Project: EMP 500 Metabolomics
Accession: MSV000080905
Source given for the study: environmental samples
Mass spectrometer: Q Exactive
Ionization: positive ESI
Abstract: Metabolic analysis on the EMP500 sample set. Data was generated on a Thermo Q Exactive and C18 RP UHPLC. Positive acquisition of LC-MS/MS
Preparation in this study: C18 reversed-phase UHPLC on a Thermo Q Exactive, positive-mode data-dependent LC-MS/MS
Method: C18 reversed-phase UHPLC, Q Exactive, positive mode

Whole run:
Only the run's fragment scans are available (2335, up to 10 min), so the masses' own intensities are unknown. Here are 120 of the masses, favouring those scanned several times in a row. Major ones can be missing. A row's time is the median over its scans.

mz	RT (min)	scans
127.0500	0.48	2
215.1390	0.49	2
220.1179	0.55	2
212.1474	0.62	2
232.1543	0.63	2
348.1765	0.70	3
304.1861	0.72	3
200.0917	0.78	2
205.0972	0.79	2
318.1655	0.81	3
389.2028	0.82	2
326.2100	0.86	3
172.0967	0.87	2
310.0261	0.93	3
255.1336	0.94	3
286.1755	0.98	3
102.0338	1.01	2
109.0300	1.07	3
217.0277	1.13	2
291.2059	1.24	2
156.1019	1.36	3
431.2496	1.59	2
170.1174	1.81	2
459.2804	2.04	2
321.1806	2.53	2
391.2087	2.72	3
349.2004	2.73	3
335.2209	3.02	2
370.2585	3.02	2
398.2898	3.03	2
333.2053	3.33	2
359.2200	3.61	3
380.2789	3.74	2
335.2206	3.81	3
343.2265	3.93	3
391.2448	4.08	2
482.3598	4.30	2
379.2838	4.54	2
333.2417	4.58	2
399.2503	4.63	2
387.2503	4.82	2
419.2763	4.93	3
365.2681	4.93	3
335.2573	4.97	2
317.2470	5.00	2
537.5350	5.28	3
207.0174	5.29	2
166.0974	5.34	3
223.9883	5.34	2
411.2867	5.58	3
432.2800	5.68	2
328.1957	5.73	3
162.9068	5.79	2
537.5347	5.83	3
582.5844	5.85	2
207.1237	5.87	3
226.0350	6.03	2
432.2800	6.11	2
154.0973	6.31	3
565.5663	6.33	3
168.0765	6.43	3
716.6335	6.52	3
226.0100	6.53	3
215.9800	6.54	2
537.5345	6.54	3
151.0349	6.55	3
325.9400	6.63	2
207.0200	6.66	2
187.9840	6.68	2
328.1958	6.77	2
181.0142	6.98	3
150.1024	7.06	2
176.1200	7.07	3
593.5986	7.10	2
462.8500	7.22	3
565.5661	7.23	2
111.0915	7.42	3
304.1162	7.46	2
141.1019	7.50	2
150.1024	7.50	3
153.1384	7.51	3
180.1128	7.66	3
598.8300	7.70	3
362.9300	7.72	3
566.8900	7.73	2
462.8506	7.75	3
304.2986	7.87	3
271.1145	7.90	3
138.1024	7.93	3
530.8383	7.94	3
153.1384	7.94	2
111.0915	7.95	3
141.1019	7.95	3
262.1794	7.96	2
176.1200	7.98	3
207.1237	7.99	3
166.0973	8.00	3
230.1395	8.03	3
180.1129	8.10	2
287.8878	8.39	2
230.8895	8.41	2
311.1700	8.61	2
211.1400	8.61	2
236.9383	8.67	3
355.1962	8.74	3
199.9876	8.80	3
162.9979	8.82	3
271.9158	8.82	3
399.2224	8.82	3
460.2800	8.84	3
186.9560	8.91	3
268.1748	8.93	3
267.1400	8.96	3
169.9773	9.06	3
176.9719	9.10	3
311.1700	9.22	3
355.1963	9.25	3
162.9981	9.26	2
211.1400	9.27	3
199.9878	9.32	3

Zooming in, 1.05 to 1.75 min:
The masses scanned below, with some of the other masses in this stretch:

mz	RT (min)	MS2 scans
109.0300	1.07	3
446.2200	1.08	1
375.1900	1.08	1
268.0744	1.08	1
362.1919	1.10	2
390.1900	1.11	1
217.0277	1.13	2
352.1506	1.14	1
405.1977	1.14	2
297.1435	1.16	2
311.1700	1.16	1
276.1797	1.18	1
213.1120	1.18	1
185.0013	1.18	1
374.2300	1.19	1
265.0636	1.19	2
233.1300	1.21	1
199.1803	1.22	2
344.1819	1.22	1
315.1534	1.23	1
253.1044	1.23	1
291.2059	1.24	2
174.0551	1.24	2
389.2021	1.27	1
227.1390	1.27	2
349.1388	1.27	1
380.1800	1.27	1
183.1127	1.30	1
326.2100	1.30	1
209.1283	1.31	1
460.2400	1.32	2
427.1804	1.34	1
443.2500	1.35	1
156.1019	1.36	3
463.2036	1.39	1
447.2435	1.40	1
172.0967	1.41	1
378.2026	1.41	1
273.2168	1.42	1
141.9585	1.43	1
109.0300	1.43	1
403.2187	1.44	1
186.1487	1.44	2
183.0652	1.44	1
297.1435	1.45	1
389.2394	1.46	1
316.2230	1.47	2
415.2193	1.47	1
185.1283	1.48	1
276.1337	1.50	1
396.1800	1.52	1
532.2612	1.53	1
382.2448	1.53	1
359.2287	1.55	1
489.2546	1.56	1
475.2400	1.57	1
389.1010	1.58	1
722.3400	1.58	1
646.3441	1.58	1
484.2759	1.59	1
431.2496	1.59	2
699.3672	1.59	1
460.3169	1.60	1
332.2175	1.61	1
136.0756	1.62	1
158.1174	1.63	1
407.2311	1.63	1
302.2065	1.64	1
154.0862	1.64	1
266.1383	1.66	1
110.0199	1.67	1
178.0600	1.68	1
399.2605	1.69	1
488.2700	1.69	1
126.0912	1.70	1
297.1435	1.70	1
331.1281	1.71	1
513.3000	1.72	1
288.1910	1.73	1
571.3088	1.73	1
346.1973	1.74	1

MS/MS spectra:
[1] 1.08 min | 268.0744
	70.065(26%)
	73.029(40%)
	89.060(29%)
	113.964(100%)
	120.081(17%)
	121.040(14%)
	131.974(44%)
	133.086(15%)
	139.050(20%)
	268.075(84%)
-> Tentative composition C11H14N3O3S+. Confidence 0.61.
Peaks:
  268.075 C11H14N3O3S+ (precursor)
  139.050 C6H7N2O2+
  131.974 C3H2NO3S+
  121.040 C6H5N2O+
  120.081 C8H10N+
  113.964 C3NO2S+
  73.029 C3H5O2+
  70.065 C4H8N+

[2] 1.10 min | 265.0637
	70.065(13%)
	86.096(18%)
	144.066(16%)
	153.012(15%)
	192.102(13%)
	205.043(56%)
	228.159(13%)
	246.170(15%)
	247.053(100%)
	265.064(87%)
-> C12H13N2O3S+; most likely C12H12N2O3S as [M+H]+. No structure assigned. Confidence 0.84.
Peaks:
  265.064 C12H13N2O3S+ (precursor)
  247.053 C12H11N2O2S+
  205.043 C10H9N2OS+
  153.012 C6H5N2OS+
  144.066 C6H10NO3+
  70.065 C4H8N+

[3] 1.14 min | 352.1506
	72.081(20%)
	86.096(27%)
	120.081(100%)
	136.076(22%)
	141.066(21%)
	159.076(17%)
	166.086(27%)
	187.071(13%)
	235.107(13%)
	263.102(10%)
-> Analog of Glu-Val-Phe (CC(C)C(NC(=O)C(N)CCC(=O)O)C(=O)NC(Cc1ccccc1)C(=O)O); mass difference -42.0470, -C3H6. So [M+H]+ of C16H21N3O6. The formula is firmer than the structure.
Peaks:
  187.071 C7H11N2O4+
  166.086 C9H12NO2+
  159.076 C6H11N2O3+
  141.066 C6H9N2O2+
  136.076 C8H10NO+
  120.081 C8H10N+
  86.096 C5H12N+
  72.081 C4H10N+

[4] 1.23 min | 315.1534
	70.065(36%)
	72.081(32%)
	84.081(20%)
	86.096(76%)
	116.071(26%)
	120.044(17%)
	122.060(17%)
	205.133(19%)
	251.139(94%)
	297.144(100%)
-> C14H23N2O6+; most likely C14H22N2O6 as [M+H]+. No structure assigned. A better scan would help confirm this. Confidence 0.73.
Peaks:
  297.144 C14H21N2O5+
  251.139 C13H19N2O3+
  205.133 C12H17N2O+
  122.060 C7H8NO+
  120.044 C7H6NO+
  116.071 C5H10NO2+
  86.096 C5H12N+
  84.081 C5H10N+
  72.081 C4H10N+
  70.065 C4H8N+

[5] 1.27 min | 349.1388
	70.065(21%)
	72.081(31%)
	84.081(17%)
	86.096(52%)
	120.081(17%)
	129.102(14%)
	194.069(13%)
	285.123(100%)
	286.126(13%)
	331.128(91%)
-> C17H21N2O6+; most likely C17H20N2O6 as [M+H]+. No structure assigned. Confidence 0.73.
Peaks:
  331.128 C17H19N2O5+
  285.123 C16H17N2O3+
  194.069 C9H10N2O3+•
  129.102 C6H13N2O+
  120.081 C8H10N+
  86.096 C5H12N+
  84.081 C5H10N+
  72.081 C4H10N+
  70.065 C4H8N+

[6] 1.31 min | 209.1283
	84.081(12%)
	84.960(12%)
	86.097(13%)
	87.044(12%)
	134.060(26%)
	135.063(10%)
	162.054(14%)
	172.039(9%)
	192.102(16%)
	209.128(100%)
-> Composition C11H17N2O2+; not identified further. Confidence 0.99.
Peaks:
  209.128 C11H17N2O2+ (precursor)
  192.102 C11H14NO2+
  134.060 C8H8NO+
  87.044 C4H7O2+
  86.097 C5H12N+
  84.081 C5H10N+

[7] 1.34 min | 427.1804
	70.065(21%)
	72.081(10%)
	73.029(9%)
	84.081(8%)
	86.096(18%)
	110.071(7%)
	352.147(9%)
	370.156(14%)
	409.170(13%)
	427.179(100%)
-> Neutral losses: H2O to 409.170. Small ions: 110.071 C5H8N3+, 86.096 C5H12N+, 84.081 C5H10N+, 73.029 C3H5O2+, 72.081 C4H10N+, 70.065 C4H8N+. Commonly read as 110.071 (histidine immonium), 86.096 (leucine or isoleucine immonium), 84.081 (lysine or pipecolate immonium), though other structures fit. No formula scored well. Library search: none.

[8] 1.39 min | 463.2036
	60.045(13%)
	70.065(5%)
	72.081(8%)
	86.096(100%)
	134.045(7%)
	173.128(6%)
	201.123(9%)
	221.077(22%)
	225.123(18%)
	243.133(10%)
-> Tentative composition C18H31N4O10+. Confidence 0.63.
Peaks:
  243.133 C11H19N2O4+
  225.123 C11H17N2O3+
  221.077 C7H13N2O6+
  201.123 C9H17N2O3+
  173.128 C8H17N2O2+
  134.045 C4H8NO4+
  86.096 C5H12N+
  72.081 C4H10N+
  70.065 C4H8N+
  60.045 C2H6NO+

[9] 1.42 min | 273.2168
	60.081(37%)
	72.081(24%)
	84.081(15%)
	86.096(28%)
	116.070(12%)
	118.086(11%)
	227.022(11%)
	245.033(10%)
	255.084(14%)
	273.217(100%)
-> Tentative composition C14H29N2O3+. Confidence 0.57.
Peaks:
  273.217 C14H29N2O3+ (precursor)
  118.086 C5H12NO2+
  116.070 C5H10NO2+
  86.096 C5H12N+
  84.081 C5H10N+
  72.081 C4H10N+
  60.081 C3H10N+

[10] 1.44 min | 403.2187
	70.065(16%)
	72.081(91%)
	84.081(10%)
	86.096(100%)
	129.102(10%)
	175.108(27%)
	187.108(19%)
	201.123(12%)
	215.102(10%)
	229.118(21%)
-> C17H31N4O7+; most likely C17H30N4O7 as [M+H]+. No structure assigned. Confidence 0.98. Likely class: Polypeptides.
Peaks:
  229.118 C10H17N2O4+
  215.102 C9H15N2O4+
  201.123 C9H17N2O3+
  187.108 C8H15N2O3+
  175.108 C7H15N2O3+
  129.102 C6H13N2O+
  86.096 C5H12N+
  84.081 C5H10N+
  72.081 C4H10N+
  70.065 C4H8N+

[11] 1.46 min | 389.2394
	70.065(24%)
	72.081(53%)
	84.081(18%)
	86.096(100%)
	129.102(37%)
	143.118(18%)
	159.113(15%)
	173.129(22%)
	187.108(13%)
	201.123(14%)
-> C17H33N4O6+; most likely C17H32N4O6 as [M+H]+. No structure assigned. Confidence 0.94. Likely class: Polypeptides.
Peaks:
  201.123 C9H17N2O3+
  187.108 C8H15N2O3+
  173.129 C8H17N2O2+
  159.113 C7H15N2O2+
  143.118 C7H15N2O+
  129.102 C6H13N2O+
  86.096 C5H12N+
  84.081 C5H10N+
  72.081 C4H10N+
  70.065 C4H8N+

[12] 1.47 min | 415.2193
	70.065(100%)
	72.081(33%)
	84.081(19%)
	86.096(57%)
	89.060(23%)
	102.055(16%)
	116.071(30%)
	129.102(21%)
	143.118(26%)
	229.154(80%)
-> C18H31N4O7+; most likely C18H30N4O7 as [M+H]+. No structure assigned. Confidence 0.95.
Peaks:
  229.154 C11H21N2O3+
  143.118 C7H15N2O+
  129.102 C6H13N2O+
  116.071 C5H10NO2+
  102.055 C4H8NO2+
  89.060 C4H9O2+
  86.096 C5H12N+
  84.081 C5H10N+
  72.081 C4H10N+
  70.065 C4H8N+

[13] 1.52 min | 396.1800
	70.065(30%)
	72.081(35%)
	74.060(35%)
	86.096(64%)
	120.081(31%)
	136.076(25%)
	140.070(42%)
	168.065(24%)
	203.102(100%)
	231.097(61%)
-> Small ions: 136.076 C8H10NO+, 120.081 C8H10N+, 86.096 C5H12N+, 74.060 C3H8NO+, 72.081 C4H10N+, 70.065 C4H8N+. Commonly read as 136.076 (tyrosine immonium), 120.081 (phenylalanine immonium), 86.096 (leucine or isoleucine immonium), though other structures fit. Formula candidates: C15H30N3O7S+ 0.13. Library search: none.

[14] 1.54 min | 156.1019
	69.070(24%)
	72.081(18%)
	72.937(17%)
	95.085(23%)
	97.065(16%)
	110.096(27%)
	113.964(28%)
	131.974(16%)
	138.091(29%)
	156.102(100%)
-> Composition C8H14NO2+; not identified further. Confidence 0.97.
Peaks:
  156.102 C8H14NO2+ (precursor)
  138.091 C8H12NO+
  110.096 C7H12N+
  97.065 C6H9O+
  95.085 C7H11+
  72.081 C4H10N+
  69.070 C5H9+
Structure candidates for C8H13NO2 [M+H]+, most likely first:
  C=C1CC(N)C(C(=O)O)C1C: 10%
  Bemegride, CCC1(C)CC(=O)NC(=O)C1: 4%
  none of these: 86%

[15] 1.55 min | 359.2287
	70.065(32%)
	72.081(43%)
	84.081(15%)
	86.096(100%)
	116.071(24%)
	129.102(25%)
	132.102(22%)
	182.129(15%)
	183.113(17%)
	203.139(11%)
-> Tentatively Gln-Val-Leu, CC(C)CC(NC(=O)C(NC(=O)C(N)CCC(N)=O)C(C)C)C(=O)O or a related isomer (C16H30N4O5, [M+H]+). Confidence 0.51.
Peaks:
  203.139 C9H19N2O3+
  183.113 C9H15N2O2+
  182.129 C9H16N3O+
  132.102 C6H14NO2+
  129.102 C6H13N2O+
  116.071 C5H10NO2+
  86.096 C5H12N+
  84.081 C5H10N+
  72.081 C4H10N+
  70.065 C4H8N+
Structure candidates for C16H30N4O5 [M+H]+, most likely first:
  Gln-Val-Leu, CC(C)CC(NC(=O)C(NC(=O)C(N)CCC(N)=O)C(C)C)C(=O)O: 17%
  Gln-Val-Ile, CCC(C)C(NC(=O)C(NC(=O)C(N)CCC(N)=O)C(C)C)C(=O)O: 10%
  Gln-Leu-Val, CC(C)CC(NC(=O)C(N)CCC(N)=O)C(=O)NC(C(=O)O)C(C)C: 5%
  none of these: 68%

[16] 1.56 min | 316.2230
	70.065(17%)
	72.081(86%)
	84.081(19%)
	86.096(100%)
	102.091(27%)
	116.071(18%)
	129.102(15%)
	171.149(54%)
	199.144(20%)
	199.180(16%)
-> C15H30N3O4+; most likely C15H29N3O4 as [M+H]+. No structure assigned. Confidence 0.96.
Peaks:
  199.180 C11H23N2O+
  199.144 C10H19N2O2+
  171.149 C9H19N2O+
  129.102 C6H13N2O+
  116.071 C5H10NO2+
  102.091 C5H12NO+
  86.096 C5H12N+
  84.081 C5H10N+
  72.081 C4H10N+
  70.065 C4H8N+

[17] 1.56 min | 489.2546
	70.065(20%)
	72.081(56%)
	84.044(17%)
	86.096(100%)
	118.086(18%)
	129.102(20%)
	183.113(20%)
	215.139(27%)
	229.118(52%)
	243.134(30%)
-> C21H37N4O9+; most likely C21H36N4O9 as [M+H]+. No structure assigned. Confidence 0.89. Likely class: Polypeptides.
Peaks:
  243.134 C11H19N2O4+
  229.118 C10H17N2O4+
  215.139 C10H19N2O3+
  183.113 C9H15N2O2+
  129.102 C6H13N2O+
  118.086 C5H12NO2+
  86.096 C5H12N+
  84.044 C4H6NO+
  72.081 C4H10N+
  70.065 C4H8N+

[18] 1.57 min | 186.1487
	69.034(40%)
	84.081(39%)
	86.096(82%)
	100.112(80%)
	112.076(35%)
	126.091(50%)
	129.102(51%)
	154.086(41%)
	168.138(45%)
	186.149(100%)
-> C10H20NO2+; most likely C10H19NO2 as [M+H]+. No structure assigned. Confidence 0.90.
Peaks:
  186.149 C10H20NO2+ (precursor)
  168.138 C10H18NO+
  126.091 C7H12NO+
  112.076 C6H10NO+
  100.112 C6H14N+
  86.096 C5H12N+
  84.081 C5H10N+
  69.034 C4H5O+
Structure candidates for C10H19NO2 [M+H]+, most likely first:
  2-(Diethylamino)ethyl methacrylate, C=C(C)C(=O)OCCN(CC)CC: 33%
  2,2-dimethyl-1-propylpyrrolidine-3-carboxylic acid, CCCN1CCC(C(=O)O)C1(C)C: 4%
  none of these: 63%

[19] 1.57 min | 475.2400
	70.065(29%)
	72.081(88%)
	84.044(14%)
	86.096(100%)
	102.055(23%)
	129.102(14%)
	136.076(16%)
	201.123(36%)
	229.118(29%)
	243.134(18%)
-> C20H35N4O9+; most likely C20H34N4O9 as [M+H]+. No structure assigned. Confidence 0.96. Likely class: Polypeptides.
Peaks:
  243.134 C11H19N2O4+
  229.118 C10H17N2O4+
  201.123 C9H17N2O3+
  136.076 C8H10NO+
  129.102 C6H13N2O+
  102.055 C4H8NO2+
  86.096 C5H12N+
  84.044 C4H6NO+
  72.081 C4H10N+
  70.065 C4H8N+

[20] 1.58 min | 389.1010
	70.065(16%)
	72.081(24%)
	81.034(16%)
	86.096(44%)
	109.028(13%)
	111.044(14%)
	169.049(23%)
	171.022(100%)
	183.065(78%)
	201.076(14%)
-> Formula candidates: C15H21N2O8S+ 0.63. The first would be C15H20N2O8S as [M+H]+. Under C15H21N2O8S+: assigned product ions: 201.076 C9H13O5+, 183.065 C9H11O4+, 169.049 C8H9O4+, 111.044 C6H7O2+, 109.028 C6H5O2+, 86.096 C5H12N+, 81.034 C5H5O+, 72.081 C4H10N+, 70.065 C4H8N+. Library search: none.

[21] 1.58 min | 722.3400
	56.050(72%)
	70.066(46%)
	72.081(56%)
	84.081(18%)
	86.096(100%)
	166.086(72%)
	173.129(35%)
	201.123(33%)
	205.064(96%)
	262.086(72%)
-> Small ions: 86.096 C5H12N+, 84.081 C5H10N+, 72.081 C4H10N+, 70.066 C4H8N+, 56.050 C3H6N+. Commonly read as 86.096 (leucine or isoleucine immonium), 84.081 (lysine or pipecolate immonium), 70.066 (proline immonium), though other structures fit. No formula scored well. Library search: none.

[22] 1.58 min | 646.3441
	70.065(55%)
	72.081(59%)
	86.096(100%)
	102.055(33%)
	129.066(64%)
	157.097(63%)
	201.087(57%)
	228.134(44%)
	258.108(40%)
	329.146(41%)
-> Small ions: 157.097 C7H13N2O2+, 129.066 C5H9N2O2+, 102.055 C4H8NO2+, 86.096 C5H12N+, 72.081 C4H10N+, 70.065 C4H8N+. Commonly read as 86.096 (leucine or isoleucine immonium), 70.065 (proline immonium), though other structures fit. No formula scored well. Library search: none.

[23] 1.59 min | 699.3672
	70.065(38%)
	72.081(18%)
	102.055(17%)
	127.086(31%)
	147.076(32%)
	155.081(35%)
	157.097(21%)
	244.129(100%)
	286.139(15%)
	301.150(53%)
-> Small ions: 157.097 C7H13N2O2+, 147.076 C5H11N2O3+, 102.055 C4H8NO2+, 72.081 C4H10N+, 70.065 C4H8N+. Commonly read as 70.065 (proline immonium), though other structures fit. No formula scored well. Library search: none.

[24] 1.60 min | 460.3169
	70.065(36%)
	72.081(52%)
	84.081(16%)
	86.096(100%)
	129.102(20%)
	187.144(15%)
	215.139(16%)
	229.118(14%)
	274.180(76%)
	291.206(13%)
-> Formula candidates: C26H42N3O4+ 0.77. The first would be C26H41N3O4 as [M+H]+. Under C26H42N3O4+: peaks explained: 291.206 C17H27N2O2+, 274.180 C17H24NO2+, 229.118 C10H17N2O4+, 215.139 C10H19N2O3+, 187.144 C9H19N2O2+, 129.102 C6H13N2O+, 86.096 C5H12N+, 84.081 C5H10N+, 72.081 C4H10N+, 70.065 C4H8N+. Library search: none.

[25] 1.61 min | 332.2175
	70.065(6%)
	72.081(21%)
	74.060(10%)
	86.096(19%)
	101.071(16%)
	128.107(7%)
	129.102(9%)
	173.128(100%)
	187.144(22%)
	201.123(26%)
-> C15H30N3O5+; most likely C15H29N3O5 as [M+H]+. No structure assigned. Confidence 0.98. Likely class: Carboxylic acids and derivatives.
Peaks:
  201.123 C9H17N2O3+
  187.144 C9H19N2O2+
  173.128 C8H17N2O2+
  129.102 C6H13N2O+
  128.107 C7H14NO+
  101.071 C4H9N2O+
  86.096 C5H12N+
  74.060 C3H8NO+
  72.081 C4H10N+
  70.065 C4H8N+
Structure candidates for C15H29N3O5 [M+H]+, most likely first:
  Thr-Val-Ile, CCC(C)C(NC(=O)C(NC(=O)C(N)C(C)O)C(C)C)C(=O)O: 19%
  Thr-Val-Leu, CC(C)CC(NC(=O)C(NC(=O)C(N)C(C)O)C(C)C)C(=O)O: 17%
  none of these: 64%

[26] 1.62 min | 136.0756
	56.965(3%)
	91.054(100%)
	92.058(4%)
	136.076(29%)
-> Composition C8H10NO+; not identified further. Confidence 0.99. Likely class: Benzene and substituted derivatives. May be an in-source fragment.
Peaks:
  136.076 C8H10NO+ (precursor)
  91.054 C7H7+

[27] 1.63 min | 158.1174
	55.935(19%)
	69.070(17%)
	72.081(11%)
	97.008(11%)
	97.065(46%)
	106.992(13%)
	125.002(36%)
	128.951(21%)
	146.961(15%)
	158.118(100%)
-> Composition C8H16NO2+; not identified further. A better scan would help confirm this.

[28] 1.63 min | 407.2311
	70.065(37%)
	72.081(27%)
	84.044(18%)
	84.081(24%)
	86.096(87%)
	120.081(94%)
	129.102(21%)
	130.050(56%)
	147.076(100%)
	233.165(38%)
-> Tentatively Leu-Phe-Gln, CC(C)CC(N)C(=O)NC(Cc1ccccc1)C(=O)NC(CCC(N)=O)C(=O)O or a related isomer (C20H30N4O5, [M+H]+). Confidence 0.53. Likely class: Polypeptides.
Peaks:
  233.165 C14H21N2O+
  147.076 C5H11N2O3+
  130.050 C5H8NO3+
  129.102 C6H13N2O+
  120.081 C8H10N+
  86.096 C5H12N+
  84.081 C5H10N+
  84.044 C4H6NO+
  72.081 C4H10N+
  70.065 C4H8N+
Structure candidates for C20H30N4O5 [M+H]+, most likely first:
  Leu-Phe-Gln, CC(C)CC(N)C(=O)NC(Cc1ccccc1)C(=O)NC(CCC(N)=O)C(=O)O: 21%
  Ile-Phe-Gln, CCC(C)C(N)C(=O)NC(Cc1ccccc1)C(=O)NC(CCC(N)=O)C(=O)O: 18%
  none of these: 61%

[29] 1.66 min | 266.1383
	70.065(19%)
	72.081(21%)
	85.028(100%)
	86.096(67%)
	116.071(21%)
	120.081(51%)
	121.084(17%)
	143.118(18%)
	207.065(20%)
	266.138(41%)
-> Composition C14H20NO4+; not identified further. Confidence 0.98. Likely class: Carboxylic acids and derivatives. A better scan would help confirm this.
Peaks:
  266.138 C14H20NO4+ (precursor)
  207.065 C11H11O4+
  120.081 C8H10N+
  116.071 C5H10NO2+
  86.096 C5H12N+
  85.028 C4H5O2+
  72.081 C4H10N+
  70.065 C4H8N+

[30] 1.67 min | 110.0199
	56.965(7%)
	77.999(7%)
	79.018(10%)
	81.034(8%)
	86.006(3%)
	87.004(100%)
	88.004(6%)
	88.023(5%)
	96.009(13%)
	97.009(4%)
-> Reads as inorganic or metal-containing ion. A better scan would help confirm this. Confidence 0.89.

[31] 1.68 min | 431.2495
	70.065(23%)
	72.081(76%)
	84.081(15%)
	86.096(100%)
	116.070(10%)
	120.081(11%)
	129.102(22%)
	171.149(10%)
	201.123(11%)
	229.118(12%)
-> Tentatively CCC(C)C(N)C(=O)NC(C)C(=O)NC(C(=O)NC(CCC(=O)O)C(=O)O)C(C)C or a related isomer (C19H34N4O7, [M+H]+). Confidence 0.51.
Peaks:
  229.118 C10H17N2O4+
  201.123 C9H17N2O3+
  171.149 C9H19N2O+
  129.102 C6H13N2O+
  120.081 C8H10N+
  116.070 C5H10NO2+
  86.096 C5H12N+
  84.081 C5H10N+
  72.081 C4H10N+
  70.065 C4H8N+

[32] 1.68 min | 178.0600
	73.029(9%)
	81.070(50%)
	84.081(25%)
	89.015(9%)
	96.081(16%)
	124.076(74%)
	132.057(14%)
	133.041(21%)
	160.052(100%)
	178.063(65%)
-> C7H13ClNO2+; most likely C7H12ClNO2 as [M+H]+. No structure assigned. Confidence 0.90.
Peaks:
  178.063 C7H13ClNO2+ (precursor)
  160.052 C7H11ClNO+
  133.041 C6H10ClO+
  132.057 C6H11ClN+
  124.076 C7H10NO+
  96.081 C6H10N+
  89.015 C4H6Cl+
  84.081 C5H10N+
  81.070 C6H9+
  73.029 C3H5O2+

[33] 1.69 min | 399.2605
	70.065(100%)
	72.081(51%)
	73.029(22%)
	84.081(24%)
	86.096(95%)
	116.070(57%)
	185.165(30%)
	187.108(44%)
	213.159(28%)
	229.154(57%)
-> C19H35N4O5+; most likely C19H34N4O5 as [M+H]+. No structure assigned. A better scan would help confirm this. Confidence 0.79.
Peaks:
  229.154 C11H21N2O3+
  213.159 C11H21N2O2+
  187.108 C8H15N2O3+
  185.165 C10H21N2O+
  116.070 C5H10NO2+
  86.096 C5H12N+
  84.081 C5H10N+
  73.029 C3H5O2+
  72.081 C4H10N+
  70.065 C4H8N+
Structure candidates for C19H34N4O5 [M+H]+, most likely first:
  CC(C)CC(N)C(=O)NC(C(=O)N1CCCC1C(=O)NC(C)C(=O)O)C(C)C (in silico): 4%
  CCC(C)C(N)C(=O)NC(C(=O)N1CCCC1C(=O)NC(C)C(=O)O)C(C)C (in silico): 3%
  CCC(C)C(NC(=O)C(N)C(C)C)C(=O)N1CCCC1C(=O)NC(C)C(=O)O (in silico): 3%
  none of these: 90%

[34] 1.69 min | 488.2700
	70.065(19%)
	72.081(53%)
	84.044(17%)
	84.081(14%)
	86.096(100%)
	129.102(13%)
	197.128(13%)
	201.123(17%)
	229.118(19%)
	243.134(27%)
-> C21H38N5O8+; most likely C21H37N5O8 as [M+H]+. No structure assigned. Confidence 0.96.
Peaks:
  243.134 C11H19N2O4+
  229.118 C10H17N2O4+
  201.123 C9H17N2O3+
  197.128 C10H17N2O2+
  129.102 C6H13N2O+
  86.096 C5H12N+
  84.081 C5H10N+
  84.044 C4H6NO+
  72.081 C4H10N+
  70.065 C4H8N+

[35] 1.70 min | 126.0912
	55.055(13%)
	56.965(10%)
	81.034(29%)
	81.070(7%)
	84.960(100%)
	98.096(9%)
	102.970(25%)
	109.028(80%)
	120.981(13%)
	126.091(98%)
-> Composition C7H12NO+; not identified further. A better scan would help confirm this. Much of the strong signal is not assigned to this ion.

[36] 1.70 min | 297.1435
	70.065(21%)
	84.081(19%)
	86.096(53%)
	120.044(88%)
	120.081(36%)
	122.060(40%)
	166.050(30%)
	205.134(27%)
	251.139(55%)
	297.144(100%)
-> C14H21N2O5+; most likely C14H20N2O5 as [M+H]+. No structure assigned. Confidence 0.94. Likely class: Carboxylic acids and derivatives.
Peaks:
  297.144 C14H21N2O5+ (precursor)
  251.139 C13H19N2O3+
  205.134 C12H17N2O+
  166.050 C8H8NO3+
  122.060 C7H8NO+
  120.081 C8H10N+
  120.044 C7H6NO+
  86.096 C5H12N+
  84.081 C5H10N+
  70.065 C4H8N+

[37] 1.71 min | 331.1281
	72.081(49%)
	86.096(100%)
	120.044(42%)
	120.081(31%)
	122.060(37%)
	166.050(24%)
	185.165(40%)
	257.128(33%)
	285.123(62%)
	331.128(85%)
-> Tentative composition C17H19N2O5+. Confidence 0.86.
Peaks:
  331.128 C17H19N2O5+ (precursor)
  285.123 C16H17N2O3+
  257.128 C15H17N2O2+
  166.050 C8H8NO3+
  122.060 C7H8NO+
  120.081 C8H10N+
  120.044 C7H6NO+
  86.096 C5H12N+
  72.081 C4H10N+

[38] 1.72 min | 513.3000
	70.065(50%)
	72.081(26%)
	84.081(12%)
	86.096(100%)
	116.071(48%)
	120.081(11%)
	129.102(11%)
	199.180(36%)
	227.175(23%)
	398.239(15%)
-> C23H41N6O7+; most likely C23H40N6O7 as [M+H]+. No structure assigned. Confidence 0.99. Likely class: Polypeptides.
Peaks:
  398.239 C18H32N5O5+
  227.175 C12H23N2O2+
  199.180 C11H23N2O+
  129.102 C6H13N2O+
  120.081 C8H10N+
  116.071 C5H10NO2+
  86.096 C5H12N+
  84.081 C5H10N+
  72.081 C4H10N+
  70.065 C4H8N+

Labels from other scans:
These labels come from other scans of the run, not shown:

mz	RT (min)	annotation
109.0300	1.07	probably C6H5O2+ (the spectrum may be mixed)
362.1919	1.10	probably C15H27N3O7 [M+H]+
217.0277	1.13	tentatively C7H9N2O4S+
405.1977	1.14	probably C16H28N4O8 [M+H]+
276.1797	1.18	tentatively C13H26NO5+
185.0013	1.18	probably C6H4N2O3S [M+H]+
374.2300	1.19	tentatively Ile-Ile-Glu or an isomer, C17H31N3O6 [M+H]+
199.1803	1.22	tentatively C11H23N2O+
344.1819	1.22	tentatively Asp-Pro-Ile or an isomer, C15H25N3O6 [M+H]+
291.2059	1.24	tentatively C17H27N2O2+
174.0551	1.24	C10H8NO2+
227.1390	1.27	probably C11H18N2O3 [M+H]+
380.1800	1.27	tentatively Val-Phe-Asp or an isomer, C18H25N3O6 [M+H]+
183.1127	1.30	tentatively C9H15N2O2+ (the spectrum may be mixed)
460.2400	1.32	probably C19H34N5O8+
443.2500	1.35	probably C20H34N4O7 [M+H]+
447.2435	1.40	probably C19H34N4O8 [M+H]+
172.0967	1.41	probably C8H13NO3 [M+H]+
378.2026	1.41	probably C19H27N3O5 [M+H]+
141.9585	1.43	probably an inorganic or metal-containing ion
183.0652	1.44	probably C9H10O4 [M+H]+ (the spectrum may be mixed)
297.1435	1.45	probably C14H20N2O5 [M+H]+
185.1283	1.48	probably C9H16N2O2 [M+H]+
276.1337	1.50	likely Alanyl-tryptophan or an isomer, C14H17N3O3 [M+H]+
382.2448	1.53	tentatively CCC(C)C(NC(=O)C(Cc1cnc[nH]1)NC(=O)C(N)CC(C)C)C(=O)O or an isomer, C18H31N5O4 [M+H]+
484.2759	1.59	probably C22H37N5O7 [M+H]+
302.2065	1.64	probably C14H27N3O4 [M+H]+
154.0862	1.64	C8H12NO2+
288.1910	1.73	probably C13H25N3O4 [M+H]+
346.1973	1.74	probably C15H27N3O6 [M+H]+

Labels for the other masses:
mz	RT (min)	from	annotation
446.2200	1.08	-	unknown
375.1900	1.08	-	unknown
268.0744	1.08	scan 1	tentatively C11H14N3O3S+
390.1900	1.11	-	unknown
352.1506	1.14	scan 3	probably C16H21N3O6 [M+H]+
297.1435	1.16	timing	probably [M+H-H2O]+ of the molecule that gives 315.1534 (C14H22N2O6)
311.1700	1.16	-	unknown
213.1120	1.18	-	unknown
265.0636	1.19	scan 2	probably C12H12N2O3S [M+H]+
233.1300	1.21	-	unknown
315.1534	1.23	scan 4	probably C14H22N2O6 [M+H]+
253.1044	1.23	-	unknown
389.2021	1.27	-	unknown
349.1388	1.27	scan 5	probably C17H20N2O6 [M+H]+
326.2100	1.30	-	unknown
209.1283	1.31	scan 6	C11H17N2O2+
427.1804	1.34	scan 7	unknown
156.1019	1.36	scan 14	C8H14NO2+
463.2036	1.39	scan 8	tentatively C18H31N4O10+
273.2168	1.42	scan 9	tentatively C14H29N2O3+
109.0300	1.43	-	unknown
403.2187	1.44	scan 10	probably C17H30N4O7 [M+H]+
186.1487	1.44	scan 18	probably C10H19NO2 [M+H]+
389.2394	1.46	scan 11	probably C17H32N4O6 [M+H]+
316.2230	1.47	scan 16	probably C15H29N3O4 [M+H]+
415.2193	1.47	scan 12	probably C18H30N4O7 [M+H]+
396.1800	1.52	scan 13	unknown
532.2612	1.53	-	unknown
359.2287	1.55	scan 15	tentatively Gln-Val-Leu or an isomer, C16H30N4O5 [M+H]+
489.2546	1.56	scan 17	probably C21H36N4O9 [M+H]+
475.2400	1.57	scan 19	probably C20H34N4O9 [M+H]+
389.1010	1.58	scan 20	unknown
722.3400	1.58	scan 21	unknown
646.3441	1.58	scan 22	unknown
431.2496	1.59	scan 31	tentatively CCC(C)C(N)C(=O)NC(C)C(=O)NC(C(=O)NC(CCC(=O)O)C(=O)O)C(C)C or an isomer, C19H34N4O7 [M+H]+
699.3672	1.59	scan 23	unknown
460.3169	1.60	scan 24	unknown
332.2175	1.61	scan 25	probably C15H29N3O5 [M+H]+
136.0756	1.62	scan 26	C8H10NO+
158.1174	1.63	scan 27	probably C8H16NO2+
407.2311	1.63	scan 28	tentatively Leu-Phe-Gln or an isomer, C20H30N4O5 [M+H]+
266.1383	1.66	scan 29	probably C14H20NO4+
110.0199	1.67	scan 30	probably an inorganic or metal-containing ion
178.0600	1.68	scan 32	probably C7H12ClNO2 [M+H]+
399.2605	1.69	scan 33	probably C19H34N4O5 [M+H]+
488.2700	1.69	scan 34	probably C21H37N5O8 [M+H]+
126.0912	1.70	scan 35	probably C7H12NO+ (the spectrum may be mixed)
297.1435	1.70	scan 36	probably C14H20N2O5 [M+H]+
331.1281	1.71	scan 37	tentatively C17H19N2O5+
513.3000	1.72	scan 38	probably C23H40N6O7 [M+H]+
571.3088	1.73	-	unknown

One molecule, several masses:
- At 1.23 min, 2 masses probably come from one molecule, C14H22N2O6: 315.1534 [M+H]+ and 297.1435 [M+H-H2O]+.